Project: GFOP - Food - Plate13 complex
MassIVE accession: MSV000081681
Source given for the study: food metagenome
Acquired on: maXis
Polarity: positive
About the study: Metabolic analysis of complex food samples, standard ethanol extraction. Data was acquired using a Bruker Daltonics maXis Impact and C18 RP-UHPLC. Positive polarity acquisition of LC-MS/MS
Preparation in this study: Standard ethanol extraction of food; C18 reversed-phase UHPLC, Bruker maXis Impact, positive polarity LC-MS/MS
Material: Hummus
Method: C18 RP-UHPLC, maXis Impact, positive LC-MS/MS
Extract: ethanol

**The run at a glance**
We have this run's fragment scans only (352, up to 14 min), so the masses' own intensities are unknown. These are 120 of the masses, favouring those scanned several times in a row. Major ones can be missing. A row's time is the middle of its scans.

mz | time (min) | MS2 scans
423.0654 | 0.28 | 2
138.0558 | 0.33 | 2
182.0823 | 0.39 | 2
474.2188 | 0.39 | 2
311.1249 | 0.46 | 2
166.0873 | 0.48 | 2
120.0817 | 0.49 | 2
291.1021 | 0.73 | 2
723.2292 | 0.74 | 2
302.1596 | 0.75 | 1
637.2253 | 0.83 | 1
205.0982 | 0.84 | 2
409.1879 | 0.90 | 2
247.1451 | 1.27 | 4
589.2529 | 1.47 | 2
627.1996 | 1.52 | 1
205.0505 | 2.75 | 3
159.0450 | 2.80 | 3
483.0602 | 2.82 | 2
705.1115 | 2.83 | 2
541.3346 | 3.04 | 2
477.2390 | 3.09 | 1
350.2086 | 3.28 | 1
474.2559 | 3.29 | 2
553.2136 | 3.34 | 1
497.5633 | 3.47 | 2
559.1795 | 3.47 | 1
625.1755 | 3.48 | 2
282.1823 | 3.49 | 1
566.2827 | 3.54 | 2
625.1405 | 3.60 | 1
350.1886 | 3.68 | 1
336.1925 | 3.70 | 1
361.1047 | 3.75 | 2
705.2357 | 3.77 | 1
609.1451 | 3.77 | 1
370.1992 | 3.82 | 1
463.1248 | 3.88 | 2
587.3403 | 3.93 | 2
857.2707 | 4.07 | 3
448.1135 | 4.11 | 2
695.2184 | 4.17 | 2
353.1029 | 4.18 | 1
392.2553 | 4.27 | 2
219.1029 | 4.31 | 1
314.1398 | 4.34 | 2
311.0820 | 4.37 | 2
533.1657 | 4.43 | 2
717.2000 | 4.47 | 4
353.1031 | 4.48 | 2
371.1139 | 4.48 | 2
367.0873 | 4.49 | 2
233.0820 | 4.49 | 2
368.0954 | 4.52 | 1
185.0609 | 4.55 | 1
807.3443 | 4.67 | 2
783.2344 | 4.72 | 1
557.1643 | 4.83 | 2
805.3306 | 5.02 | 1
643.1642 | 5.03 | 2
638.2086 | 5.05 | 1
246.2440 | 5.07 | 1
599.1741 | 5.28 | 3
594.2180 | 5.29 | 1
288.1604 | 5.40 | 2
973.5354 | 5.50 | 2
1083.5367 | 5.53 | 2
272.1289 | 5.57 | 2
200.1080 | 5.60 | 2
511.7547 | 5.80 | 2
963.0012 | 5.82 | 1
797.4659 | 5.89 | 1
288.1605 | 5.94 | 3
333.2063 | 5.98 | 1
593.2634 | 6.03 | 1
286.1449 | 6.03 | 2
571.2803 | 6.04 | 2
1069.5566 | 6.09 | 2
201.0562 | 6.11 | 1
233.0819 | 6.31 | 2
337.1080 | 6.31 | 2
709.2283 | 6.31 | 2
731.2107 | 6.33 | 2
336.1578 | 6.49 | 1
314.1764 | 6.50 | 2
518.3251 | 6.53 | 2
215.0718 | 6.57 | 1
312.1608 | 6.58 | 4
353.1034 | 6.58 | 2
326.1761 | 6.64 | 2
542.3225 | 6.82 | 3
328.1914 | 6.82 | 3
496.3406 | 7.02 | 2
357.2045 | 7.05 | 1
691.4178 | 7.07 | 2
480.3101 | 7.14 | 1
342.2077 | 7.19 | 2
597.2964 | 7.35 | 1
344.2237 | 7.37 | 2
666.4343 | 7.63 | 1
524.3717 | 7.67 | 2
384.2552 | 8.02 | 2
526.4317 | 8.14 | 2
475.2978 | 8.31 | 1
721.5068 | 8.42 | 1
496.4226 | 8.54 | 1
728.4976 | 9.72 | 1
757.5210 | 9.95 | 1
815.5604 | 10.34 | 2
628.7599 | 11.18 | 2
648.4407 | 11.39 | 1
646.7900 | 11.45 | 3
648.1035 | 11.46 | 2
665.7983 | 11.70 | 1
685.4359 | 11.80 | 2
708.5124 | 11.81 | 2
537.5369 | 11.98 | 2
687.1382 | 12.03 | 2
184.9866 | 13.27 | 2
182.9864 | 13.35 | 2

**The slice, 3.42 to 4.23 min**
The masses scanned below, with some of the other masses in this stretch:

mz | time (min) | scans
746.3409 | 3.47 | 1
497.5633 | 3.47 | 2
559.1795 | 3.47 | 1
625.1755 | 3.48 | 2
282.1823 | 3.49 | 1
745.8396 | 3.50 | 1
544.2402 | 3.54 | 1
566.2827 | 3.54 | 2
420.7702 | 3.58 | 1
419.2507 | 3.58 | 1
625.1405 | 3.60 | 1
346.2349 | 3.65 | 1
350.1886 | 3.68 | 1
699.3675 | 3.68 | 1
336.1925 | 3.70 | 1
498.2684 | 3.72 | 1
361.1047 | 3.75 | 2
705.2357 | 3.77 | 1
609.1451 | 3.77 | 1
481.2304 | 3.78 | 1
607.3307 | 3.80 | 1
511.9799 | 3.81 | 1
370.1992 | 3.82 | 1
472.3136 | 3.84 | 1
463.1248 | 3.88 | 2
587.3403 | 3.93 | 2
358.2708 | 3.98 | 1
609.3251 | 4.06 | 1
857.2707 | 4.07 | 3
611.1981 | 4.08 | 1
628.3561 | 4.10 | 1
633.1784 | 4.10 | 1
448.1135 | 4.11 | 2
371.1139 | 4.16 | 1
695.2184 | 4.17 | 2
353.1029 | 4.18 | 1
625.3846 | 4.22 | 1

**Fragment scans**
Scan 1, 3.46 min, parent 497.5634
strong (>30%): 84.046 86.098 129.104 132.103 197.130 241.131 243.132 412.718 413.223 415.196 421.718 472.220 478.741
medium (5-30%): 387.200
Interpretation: Low-mass fragments fit 129.104 C6H13N2O+.

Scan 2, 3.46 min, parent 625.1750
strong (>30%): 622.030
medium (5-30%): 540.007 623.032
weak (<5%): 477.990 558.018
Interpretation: The ion is C28H33O16+. Much of the strong signal is not assigned to this ion.

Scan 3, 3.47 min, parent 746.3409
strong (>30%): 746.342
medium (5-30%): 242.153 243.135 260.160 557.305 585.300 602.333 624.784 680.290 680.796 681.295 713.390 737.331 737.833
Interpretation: Unassigned.

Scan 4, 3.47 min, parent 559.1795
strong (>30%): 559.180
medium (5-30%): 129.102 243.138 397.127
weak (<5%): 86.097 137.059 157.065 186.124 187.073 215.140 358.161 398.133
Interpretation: Losses from the precursor: C6H10O5 to 397.127. Low-mass fragments fit 86.097 C5H12N+.

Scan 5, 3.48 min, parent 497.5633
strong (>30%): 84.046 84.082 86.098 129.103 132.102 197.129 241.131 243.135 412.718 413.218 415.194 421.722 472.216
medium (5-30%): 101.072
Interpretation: Low-mass fragments fit 101.072 C4H9N2O+, 86.098 C5H12N+, 84.082 C5H10N+, 84.046 C4H6NO+.

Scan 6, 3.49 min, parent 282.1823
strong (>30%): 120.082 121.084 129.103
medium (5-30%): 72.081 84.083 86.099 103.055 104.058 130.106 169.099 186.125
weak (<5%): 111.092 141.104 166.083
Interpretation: Formula candidates: C14H24N3O3+, score 0.52. The first would be C14H23N3O3 as [M+H]+. Under C14H24N3O3+: fragment formulas: 186.125 C8H16N3O2+, 129.103 C6H13N2O+, 120.082 C8H10N+, 111.092 C6H11N2+, 103.055 C8H7+, 72.081 C4H10N+.

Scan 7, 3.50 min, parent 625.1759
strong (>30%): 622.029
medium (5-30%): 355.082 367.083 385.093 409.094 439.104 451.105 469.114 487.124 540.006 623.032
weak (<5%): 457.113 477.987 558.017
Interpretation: The ion is C28H33O16+. Much of the strong signal is not assigned to this ion.

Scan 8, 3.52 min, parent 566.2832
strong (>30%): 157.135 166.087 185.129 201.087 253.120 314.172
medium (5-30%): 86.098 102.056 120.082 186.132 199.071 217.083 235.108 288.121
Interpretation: Ion formula probably C26H40N5O9+. Confidence 0.65.
Assigned peaks:
  86.098 = C5H12N+
  102.056 = C4H8NO2+
  120.082 = C8H10N+
  157.135 = C8H17N2O+
  166.087 = C9H12NO2+
  185.129 = C9H17N2O2+
  217.083 = C8H13N2O5+
  253.120 = C12H17N2O4+
  288.121 = C11H18N3O6+
  314.172 = C14H24N3O5+

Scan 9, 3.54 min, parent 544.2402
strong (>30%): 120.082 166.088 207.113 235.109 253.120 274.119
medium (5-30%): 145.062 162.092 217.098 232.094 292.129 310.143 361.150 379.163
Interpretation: Low-mass fragments fit 120.082 C8H10N+.

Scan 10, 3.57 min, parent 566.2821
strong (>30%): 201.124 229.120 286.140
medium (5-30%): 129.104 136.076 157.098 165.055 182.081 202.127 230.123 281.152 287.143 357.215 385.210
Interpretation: Ion formula probably C26H40N5O9+. Confidence 0.52.
Candidates for C26H39N5O9 [M+H]+, with the chance of each:
  CC(=O)NC(CCCCN)C(=O)NC(CC(=O)O)C(=O)NC(C(=O)NC(Cc1ccc(O)cc1)C(=O)O)C(C)C, p=0.15
  other, p=0.85
Assigned peaks:
  129.104 = C6H13N2O+
  136.076 = C8H10NO+
  157.098 = C7H13N2O2+
  165.055 = C9H9O3+
  201.124 = C9H17N2O3+
  229.120 = C10H17N2O4+
  281.152 = C14H21N2O4+
  286.140 = C12H20N3O5+
  385.210 = C17H29N4O6+

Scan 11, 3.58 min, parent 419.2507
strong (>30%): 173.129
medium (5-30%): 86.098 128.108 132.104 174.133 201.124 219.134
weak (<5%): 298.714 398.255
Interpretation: Likely formula C18H34N4O7 ([M+H]+, ion C18H35N4O7+). Confidence 0.97.
Candidates for C18H34N4O7 [M+H]+, with the chance of each:
  CC(C)CC(NC(=O)C(CO)NC(=O)C(CC(C)C)NC(=O)C(N)CO)C(=O)O (in silico), p=0.04
  CCC(C)C(NC(=O)C(N)CO)C(=O)NC(CO)C(=O)NC(CC(C)C)C(=O)O (in silico), p=0.03
  CCC(C)C(NC(=O)C(CO)NC(=O)C(NC(=O)C(N)CO)C(C)CC)C(=O)O (in silico), p=0.03
  other, p=0.90
Assigned peaks:
  86.098 = C5H12N+
  128.108 = C7H14NO+
  132.104 = C6H14NO2+
  173.129 = C8H17N2O2+
  201.124 = C9H17N2O3+

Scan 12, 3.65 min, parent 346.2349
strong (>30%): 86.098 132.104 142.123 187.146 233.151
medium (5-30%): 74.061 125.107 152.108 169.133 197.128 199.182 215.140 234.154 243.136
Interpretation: [M+H]+ of C16H31N3O5; a weak lead is Thr-Leu-Ile, CCC(C)C(NC(=O)C(CC(C)C)NC(=O)C(N)C(C)O)C(=O)O or something close to it. Confidence 0.52.
Assigned peaks:
  74.061 = C3H8NO+
  86.098 = C5H12N+
  125.107 = C7H13N2+
  142.123 = C8H16NO+
  152.108 = C9H14NO+
  187.146 = C9H19N2O2+
  199.182 = C11H23N2O+
  215.140 = C10H19N2O3+
  233.151 = C10H21N2O4+
  243.136 = C11H19N2O4+

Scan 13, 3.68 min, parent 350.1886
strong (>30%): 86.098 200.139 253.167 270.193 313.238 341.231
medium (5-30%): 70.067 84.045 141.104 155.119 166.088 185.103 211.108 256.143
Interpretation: Low-mass fragments fit 166.088 C9H12NO2+, 84.045 C4H6NO+.

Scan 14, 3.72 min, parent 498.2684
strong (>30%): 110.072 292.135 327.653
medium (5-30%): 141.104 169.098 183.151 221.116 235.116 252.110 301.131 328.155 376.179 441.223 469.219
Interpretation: Low-mass fragments fit 110.072 C5H8N3+.

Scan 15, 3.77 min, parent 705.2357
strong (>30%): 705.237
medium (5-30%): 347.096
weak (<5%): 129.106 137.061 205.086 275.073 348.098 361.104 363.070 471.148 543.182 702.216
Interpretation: [M+Na]+ of C32H42O16; a weak lead is COc1cc(C2OCC3C(c4ccc(OC5OC(COC6OC(CO)C(O)C(O)C6O)C(O)C(O)C5O)c(OC)c4)OCC23)ccc1O or something close to it. Confidence 0.52. Class: Lignan glycosides.
Assigned peaks:
  137.061 = C8H9O2+
  205.086 = C12H13O3+
  275.073 = C18H11O3+
  347.096 = C12H20NaO10+
  471.148 = C19H28NaO12+
  705.237 = precursor

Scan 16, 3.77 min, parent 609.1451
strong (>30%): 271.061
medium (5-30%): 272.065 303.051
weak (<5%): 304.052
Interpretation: The ion is C27H29O16+. Confidence 0.99. Class: Flavonoids.
Assigned peaks:
  271.061 = C15H11O5+
  303.051 = C15H11O7+

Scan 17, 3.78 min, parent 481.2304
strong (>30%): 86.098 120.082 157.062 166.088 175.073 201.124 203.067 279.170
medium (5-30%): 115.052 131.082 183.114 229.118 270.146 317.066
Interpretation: Low-mass fragments fit 157.062 C6H9N2O3+, 131.082 C5H11N2O2+, 120.082 C8H10N+, 86.098 C5H12N+. Formula candidates: C22H33N4O8+, score 0.09.

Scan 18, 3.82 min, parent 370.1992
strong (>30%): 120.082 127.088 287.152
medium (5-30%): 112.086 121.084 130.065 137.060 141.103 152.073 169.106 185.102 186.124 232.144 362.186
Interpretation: Low-mass fragments fit 130.065 C9H8N+, 127.088 C6H11N2O+, 120.082 C8H10N+. Formula candidates: C17H28N3O6+, score 0.10.

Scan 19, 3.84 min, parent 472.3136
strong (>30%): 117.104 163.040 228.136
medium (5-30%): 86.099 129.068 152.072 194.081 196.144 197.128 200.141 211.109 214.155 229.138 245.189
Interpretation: Low-mass fragments fit 152.072 C8H10NO2+, 117.104 C5H13N2O+.

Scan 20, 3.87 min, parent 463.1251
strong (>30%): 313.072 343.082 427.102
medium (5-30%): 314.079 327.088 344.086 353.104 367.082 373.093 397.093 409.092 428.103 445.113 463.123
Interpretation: The ion is C22H23O11+. Confidence 1.00. Class: Flavonoids.
Assigned peaks:
  313.072 = C17H13O6+
  327.088 = C18H15O6+
  343.082 = C18H15O7+
  353.104 = C20H17O6+
  367.082 = C20H15O7+
  373.093 = C19H17O8+ (C3H6O3 lost)
  397.093 = C21H17O8+
  445.113 = C22H21O10+ (H2O lost)
  463.123 = precursor

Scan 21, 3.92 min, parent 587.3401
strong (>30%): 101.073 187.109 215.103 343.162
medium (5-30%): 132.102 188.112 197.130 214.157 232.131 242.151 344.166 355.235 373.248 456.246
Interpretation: Likely formula C26H46N6O9 ([M+H]+, ion C26H47N6O9+). Confidence 0.89. Class: Carboxylic acids and derivatives.
Assigned peaks:
  101.073 = C4H9N2O+
  132.102 = C6H14NO2+
  187.109 = C8H15N2O3+
  197.130 = C10H17N2O2+
  214.157 = C10H20N3O2+
  215.103 = C9H15N2O4+
  232.131 = C9H18N3O4+
  242.151 = C11H20N3O3+
  343.162 = C14H23N4O6+
  373.248 = C17H33N4O5+
  456.246 = C20H34N5O7+

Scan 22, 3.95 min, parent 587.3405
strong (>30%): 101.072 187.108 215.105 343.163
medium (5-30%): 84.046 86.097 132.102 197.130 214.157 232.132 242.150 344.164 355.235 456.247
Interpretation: Likely formula C26H46N6O9 ([M+H]+, ion C26H47N6O9+). Confidence 0.89.
Assigned peaks:
  84.046 = C4H6NO+
  86.097 = C5H12N+
  101.072 = C4H9N2O+
  187.108 = C8H15N2O3+
  197.130 = C10H17N2O2+
  214.157 = C10H20N3O2+
  343.163 = C14H23N4O6+
  456.247 = C20H34N5O7+

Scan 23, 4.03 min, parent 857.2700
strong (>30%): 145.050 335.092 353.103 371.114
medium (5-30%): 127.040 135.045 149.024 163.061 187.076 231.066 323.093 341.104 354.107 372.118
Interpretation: [M+H]+ of C38H48O22; a weak lead is O=C(c1ccc2c(c1)OCO2)C1COC(c2ccc3c(c2)OCO3)C1COC1OC(CO)C(OC2OC(CO)C(OC3OC(CO)C(O)C(O)C3O)C(O)C2O)C(O)C1O or something close to it. Confidence 0.52.
Assigned peaks:
  127.040 = C6H7O3+
  135.045 = C8H7O2+
  145.050 = C6H9O4+
  149.024 = C8H5O3+
  163.061 = C6H11O5+
  187.076 = C12H11O2+
  231.066 = C13H11O4+
  323.093 = C19H15O5+
  335.092 = C20H15O5+
  341.104 = C19H17O6+
  353.103 = C20H17O6+
  371.114 = C20H19O7+

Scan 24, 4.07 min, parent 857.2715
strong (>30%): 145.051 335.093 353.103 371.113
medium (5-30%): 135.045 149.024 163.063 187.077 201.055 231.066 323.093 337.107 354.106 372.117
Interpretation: [M+H]+ of C38H48O22; a weak lead is O=C(c1ccc2c(c1)OCO2)C1COC(c2ccc3c(c2)OCO3)C1COC1OC(CO)C(OC2OC(CO)C(OC3OC(CO)C(O)C(O)C3O)C(O)C2O)C(O)C1O or something close to it. Confidence 0.52.
Assigned peaks:
  135.045 = C8H7O2+
  145.051 = C6H9O4+
  149.024 = C8H5O3+
  187.077 = C12H11O2+
  201.055 = C12H9O3+
  231.066 = C13H11O4+
  323.093 = C19H15O5+
  335.093 = C20H15O5+
  337.107 = C20H17O5+
  353.103 = C20H17O6+
  371.113 = C20H19O7+

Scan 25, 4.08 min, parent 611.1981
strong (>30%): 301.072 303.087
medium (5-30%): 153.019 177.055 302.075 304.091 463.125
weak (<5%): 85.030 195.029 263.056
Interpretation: [M+H]+ of C28H34O15; probably Hesperidin, COc1ccc(C2CC(=O)c3c(O)cc(OC4OC(COC5OC(C)C(O)C(O)C5O)C(O)C(O)C4O)cc3O2)cc1O or a near isomer. Confidence 0.88. Class: Flavonoids.
Candidates for C28H34O15 [M+H]+, with the chance of each:
  Hesperidin, COc1ccc(C2CC(=O)c3c(O)cc(OC4OC(COC5OC(C)C(O)C(O)C5O)C(O)C(O)C4O)cc3O2)cc1O, p=0.43
  Neohesperidin, COc1ccc(C2CC(=O)c3c(O)cc(OC4OC(CO)C(O)C(O)C4OC4OC(C)C(O)C(O)C4O)cc3O2)cc1O, p=0.11
  other, p=0.46
Assigned peaks:
  153.019 = C7H5O4+
  177.055 = C10H9O3+
  301.072 = C16H13O6+
  303.087 = C16H15O6+
  463.125 = C22H23O11+

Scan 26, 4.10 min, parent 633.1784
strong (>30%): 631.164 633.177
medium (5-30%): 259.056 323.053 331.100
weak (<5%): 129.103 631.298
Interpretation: Appears at about the same time as scan 25, and the two masses fit one molecule, C28H34O15, as [M+H]+ there and [M+Na]+ here. The ion is then C28H34NaO15+.

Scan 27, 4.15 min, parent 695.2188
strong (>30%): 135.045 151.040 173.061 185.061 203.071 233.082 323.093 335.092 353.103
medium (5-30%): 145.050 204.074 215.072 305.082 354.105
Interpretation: Likely formula C32H38O17 ([M+H]+, ion C32H39O17+). Confidence 0.98. Class: Lignan glycosides.
Candidates for C32H38O17 [M+H]+, with the chance of each:
  Neocuscutoside C, OCC1OC(OCC2OC(Oc3cc4c(cc3C3OCC5C(c6ccc7c(c6)OCO7)OCC35)OCO4)C(O)C(O)C2O)C(O)C(O)C1O, p=0.20
  Sesaminol glucosyl-(1->2)-glucoside, OCC1OC(OC2C(Oc3cc4c(cc3C3OCC5C(c6ccc7c(c6)OCO7)OCC35)OCO4)OC(CO)C(O)C2O)C(O)C(O)C1O, p=0.16
  OCC1OC(OC2C(CO)OC(Oc3cc4c(cc3C3OCC5C(c6ccc7c(c6)OCO7)OCC35)OCO4)C(O)C2O)C(O)C(O)C1O, p=0.07
  OCC1OC(OC2C(O)C(CO)OC(Oc3cc4c(cc3C3OCC5C(c6ccc7c(c6)OCO7)OCC35)OCO4)C2O)C(O)C(O)C1O, p=0.04
  other, p=0.53
Assigned peaks:
  135.045 = C8H7O2+
  145.050 = C6H9O4+
  151.040 = C8H7O3+
  173.061 = C11H9O2+
  185.061 = C12H9O2+
  203.071 = C12H11O3+
  215.072 = C13H11O3+
  233.082 = C13H13O4+
  305.082 = C19H13O4+
  323.093 = C19H15O5+
  335.092 = C20H15O5+
  353.103 = C20H17O6+

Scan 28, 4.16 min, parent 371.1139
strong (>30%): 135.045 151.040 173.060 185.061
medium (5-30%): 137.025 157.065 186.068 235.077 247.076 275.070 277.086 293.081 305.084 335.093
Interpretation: [M+H]+ of C20H18O7; a weak lead is Oc1c(C2OCC3C(c4ccc5c(c4)OCO5)OCC23)ccc2c1OCO2 or something close to it. Confidence 0.51. Class: Furanoid lignans.
Assigned peaks:
  135.045 = C8H7O2+
  151.040 = C8H7O3+
  157.065 = C11H9O+
  173.060 = C11H9O2+
  185.061 = C12H9O2+
  186.068 = C12H10O2+•
  235.077 = C16H11O2+
  247.076 = C17H11O2+
  277.086 = C18H13O3+ (C2H6O4 lost)
  293.081 = C18H13O4+ (C2H6O3 lost)
  305.084 = C19H13O4+
  335.093 = C20H15O5+ (2 H2O lost)

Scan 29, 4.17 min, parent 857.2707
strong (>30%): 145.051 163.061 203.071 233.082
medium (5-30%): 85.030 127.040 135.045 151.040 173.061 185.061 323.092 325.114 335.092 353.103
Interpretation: [M+H]+ of C38H48O22; a weak lead is OCC1OC(OCC2OC(Oc3cc4c(cc3C3OCC5C(c6ccc7c(c6)OCO7)OCC35)OCO4)C(OC3OC(CO)C(O)C(O)C3O)C(O)C2O)C(O)C(O)C1O or something close to it. Confidence 0.52.
Candidates for C38H48O22 [M+H]+, with the chance of each:
  OCC1OC(OCC2OC(Oc3cc4c(cc3C3OCC5C(c6ccc7c(c6)OCO7)OCC35)OCO4)C(OC3OC(CO)C(O)C(O)C3O)C(O)C2O)C(O)C(O)C1O, p=0.27
  OCC1OC(OCC2OC(Oc3cc4c(cc3C3OCC5C(c6ccc7c(c6)OCO7)OCC35)OCO4)C(O)C(OC3OC(CO)C(O)C(O)C3O)C2O)C(O)C(O)C1O, p=0.12
  OCC1OC(OCC2OC(OCC3OC(Oc4cc5c(cc4C4OCC6C(c7ccc8c(c7)OCO8)OCC46)OCO5)C(O)C(O)C3O)C(O)C(O)C2O)C(O)C(O)C1O, p=0.07
  other, p=0.54
Assigned peaks:
  85.030 = C4H5O2+
  127.040 = C6H7O3+
  135.045 = C8H7O2+
  145.051 = C6H9O4+
  151.040 = C8H7O3+
  163.061 = C6H11O5+
  173.061 = C11H9O2+
  185.061 = C12H9O2+
  203.071 = C12H11O3+
  233.082 = C13H13O4+
  323.092 = C19H15O5+
  325.114 = C12H21O10+
  335.092 = C20H15O5+
  353.103 = C20H17O6+

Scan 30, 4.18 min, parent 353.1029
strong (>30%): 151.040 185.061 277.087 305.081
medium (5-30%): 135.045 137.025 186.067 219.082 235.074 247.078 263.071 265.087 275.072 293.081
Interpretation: Elutes with scan 28, and the two masses fit one molecule, C20H18O7, as [M+H]+ there and [M+H-H2O]+ here. That would make the ion C20H17O6+.
Assigned peaks:
  135.045 = C8H7O2+
  137.025 = C7H5O3+
  151.040 = C8H7O3+
  185.061 = C12H9O2+
  219.082 = C16H11O+
  247.078 = C17H11O2+
  263.071 = C17H11O3+ (C3H6O3 lost)
  265.087 = C17H13O3+ (C3H4O3 lost)
  275.072 = C18H11O3+ (C2H6O3 lost)
  277.087 = C18H13O3+ (C2H4O3 lost)
  293.081 = C18H13O4+ (C2H4O2 lost)
  305.081 = C19H13O4+ (CH4O2 lost)

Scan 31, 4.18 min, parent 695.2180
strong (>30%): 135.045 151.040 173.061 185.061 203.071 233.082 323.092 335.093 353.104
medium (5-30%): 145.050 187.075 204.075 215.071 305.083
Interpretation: Likely formula C32H38O17 ([M+H]+, ion C32H39O17+). Confidence 0.98.
Candidates for C32H38O17 [M+H]+, with the chance of each:
  Neocuscutoside C, OCC1OC(OCC2OC(Oc3cc4c(cc3C3OCC5C(c6ccc7c(c6)OCO7)OCC35)OCO4)C(O)C(O)C2O)C(O)C(O)C1O, p=0.20
  Sesaminol glucosyl-(1->2)-glucoside, OCC1OC(OC2C(Oc3cc4c(cc3C3OCC5C(c6ccc7c(c6)OCO7)OCC35)OCO4)OC(CO)C(O)C2O)C(O)C(O)C1O, p=0.16
  OCC1OC(OC2C(CO)OC(Oc3cc4c(cc3C3OCC5C(c6ccc7c(c6)OCO7)OCC35)OCO4)C(O)C2O)C(O)C(O)C1O, p=0.07
  OCC1OC(OC2C(O)C(CO)OC(Oc3cc4c(cc3C3OCC5C(c6ccc7c(c6)OCO7)OCC35)OCO4)C2O)C(O)C(O)C1O, p=0.04
  other, p=0.53
Assigned peaks:
  135.045 = C8H7O2+
  145.050 = C6H9O4+
  151.040 = C8H7O3+
  173.061 = C11H9O2+
  185.061 = C12H9O2+
  203.071 = C12H11O3+
  215.071 = C13H11O3+
  233.082 = C13H13O4+
  305.083 = C19H13O4+
  323.092 = C19H15O5+
  335.093 = C20H15O5+
  353.104 = C20H17O6+

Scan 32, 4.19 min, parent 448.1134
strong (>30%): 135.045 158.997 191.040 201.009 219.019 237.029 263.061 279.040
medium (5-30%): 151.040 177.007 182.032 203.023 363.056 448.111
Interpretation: Reads as calcium adduct ion (CaC16H26NO11+). Confidence 0.52.

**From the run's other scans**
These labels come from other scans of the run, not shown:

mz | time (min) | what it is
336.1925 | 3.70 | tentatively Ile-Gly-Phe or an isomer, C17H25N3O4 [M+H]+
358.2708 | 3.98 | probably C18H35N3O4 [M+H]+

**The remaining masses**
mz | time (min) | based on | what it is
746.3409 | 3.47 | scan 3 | no label
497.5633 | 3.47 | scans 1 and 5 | no label
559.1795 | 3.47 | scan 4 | no label
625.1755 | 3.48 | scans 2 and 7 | probably C28H33O16+ (the spectrum may be mixed)
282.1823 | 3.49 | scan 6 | no label
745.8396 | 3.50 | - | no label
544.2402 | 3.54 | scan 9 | no label
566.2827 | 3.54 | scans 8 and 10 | tentatively C26H40N5O9+
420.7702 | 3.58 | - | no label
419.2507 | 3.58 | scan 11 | probably C18H34N4O7 [M+H]+
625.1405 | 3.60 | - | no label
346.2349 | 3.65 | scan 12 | tentatively Thr-Leu-Ile or an isomer, C16H31N3O5 [M+H]+
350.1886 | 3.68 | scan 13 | no label
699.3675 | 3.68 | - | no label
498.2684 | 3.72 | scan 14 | no label
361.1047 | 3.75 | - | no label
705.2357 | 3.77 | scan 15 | tentatively COc1cc(C2OCC3C(c4ccc(OC5OC(COC6OC(CO)C(O)C(O)C6O)C(O)C(O)C5O)c(OC)c4)OCC23)ccc1O or an isomer, C32H42O16 [M+Na]+
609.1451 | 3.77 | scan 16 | C27H29O16+
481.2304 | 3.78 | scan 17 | no label
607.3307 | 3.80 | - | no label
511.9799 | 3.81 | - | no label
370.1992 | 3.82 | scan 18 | no label
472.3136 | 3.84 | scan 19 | no label
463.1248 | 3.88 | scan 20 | C22H23O11+
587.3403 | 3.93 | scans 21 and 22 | probably C26H46N6O9 [M+H]+
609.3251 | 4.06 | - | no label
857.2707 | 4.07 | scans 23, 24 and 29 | tentatively O=C(c1ccc2c(c1)OCO2)C1COC(c2ccc3c(c2)OCO3)C1COC1OC(CO)C(OC2OC(CO)C(OC3OC(CO)C(O)C(O)C3O)C(O)C2O)C(O)C1O or an isomer, C38H48O22 [M+H]+
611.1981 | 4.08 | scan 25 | likely Hesperidin or an isomer, C28H34O15 [M+H]+
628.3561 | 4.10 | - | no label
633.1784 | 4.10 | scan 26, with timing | probably [M+Na]+ of the molecule that gives 611.1981 (likely Hesperidin or an isomer)
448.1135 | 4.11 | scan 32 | probably a calcium adduct ion
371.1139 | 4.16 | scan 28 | tentatively Oc1c(C2OCC3C(c4ccc5c(c4)OCO5)OCC23)ccc2c1OCO2 or an isomer, C20H18O7 [M+H]+
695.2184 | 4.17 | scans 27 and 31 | probably C32H38O17 [M+H]+
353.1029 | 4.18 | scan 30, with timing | probably [M+H-H2O]+ of the molecule that gives 371.1139 (C20H18O7)
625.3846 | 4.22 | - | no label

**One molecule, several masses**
- At 4.08 min, 2 masses probably come from one molecule, likely Hesperidin or an isomer (C28H34O15): 611.1981 [M+H]+ and 633.1784 [M+Na]+.
- At 4.16 min, 2 masses probably come from one molecule, tentatively Oc1c(C2OCC3C(c4ccc5c(c4)OCO5)OCC23)ccc2c1OCO2 or an isomer (C20H18O7): 371.1139 [M+H]+ and 353.1029 [M+H-H2O]+.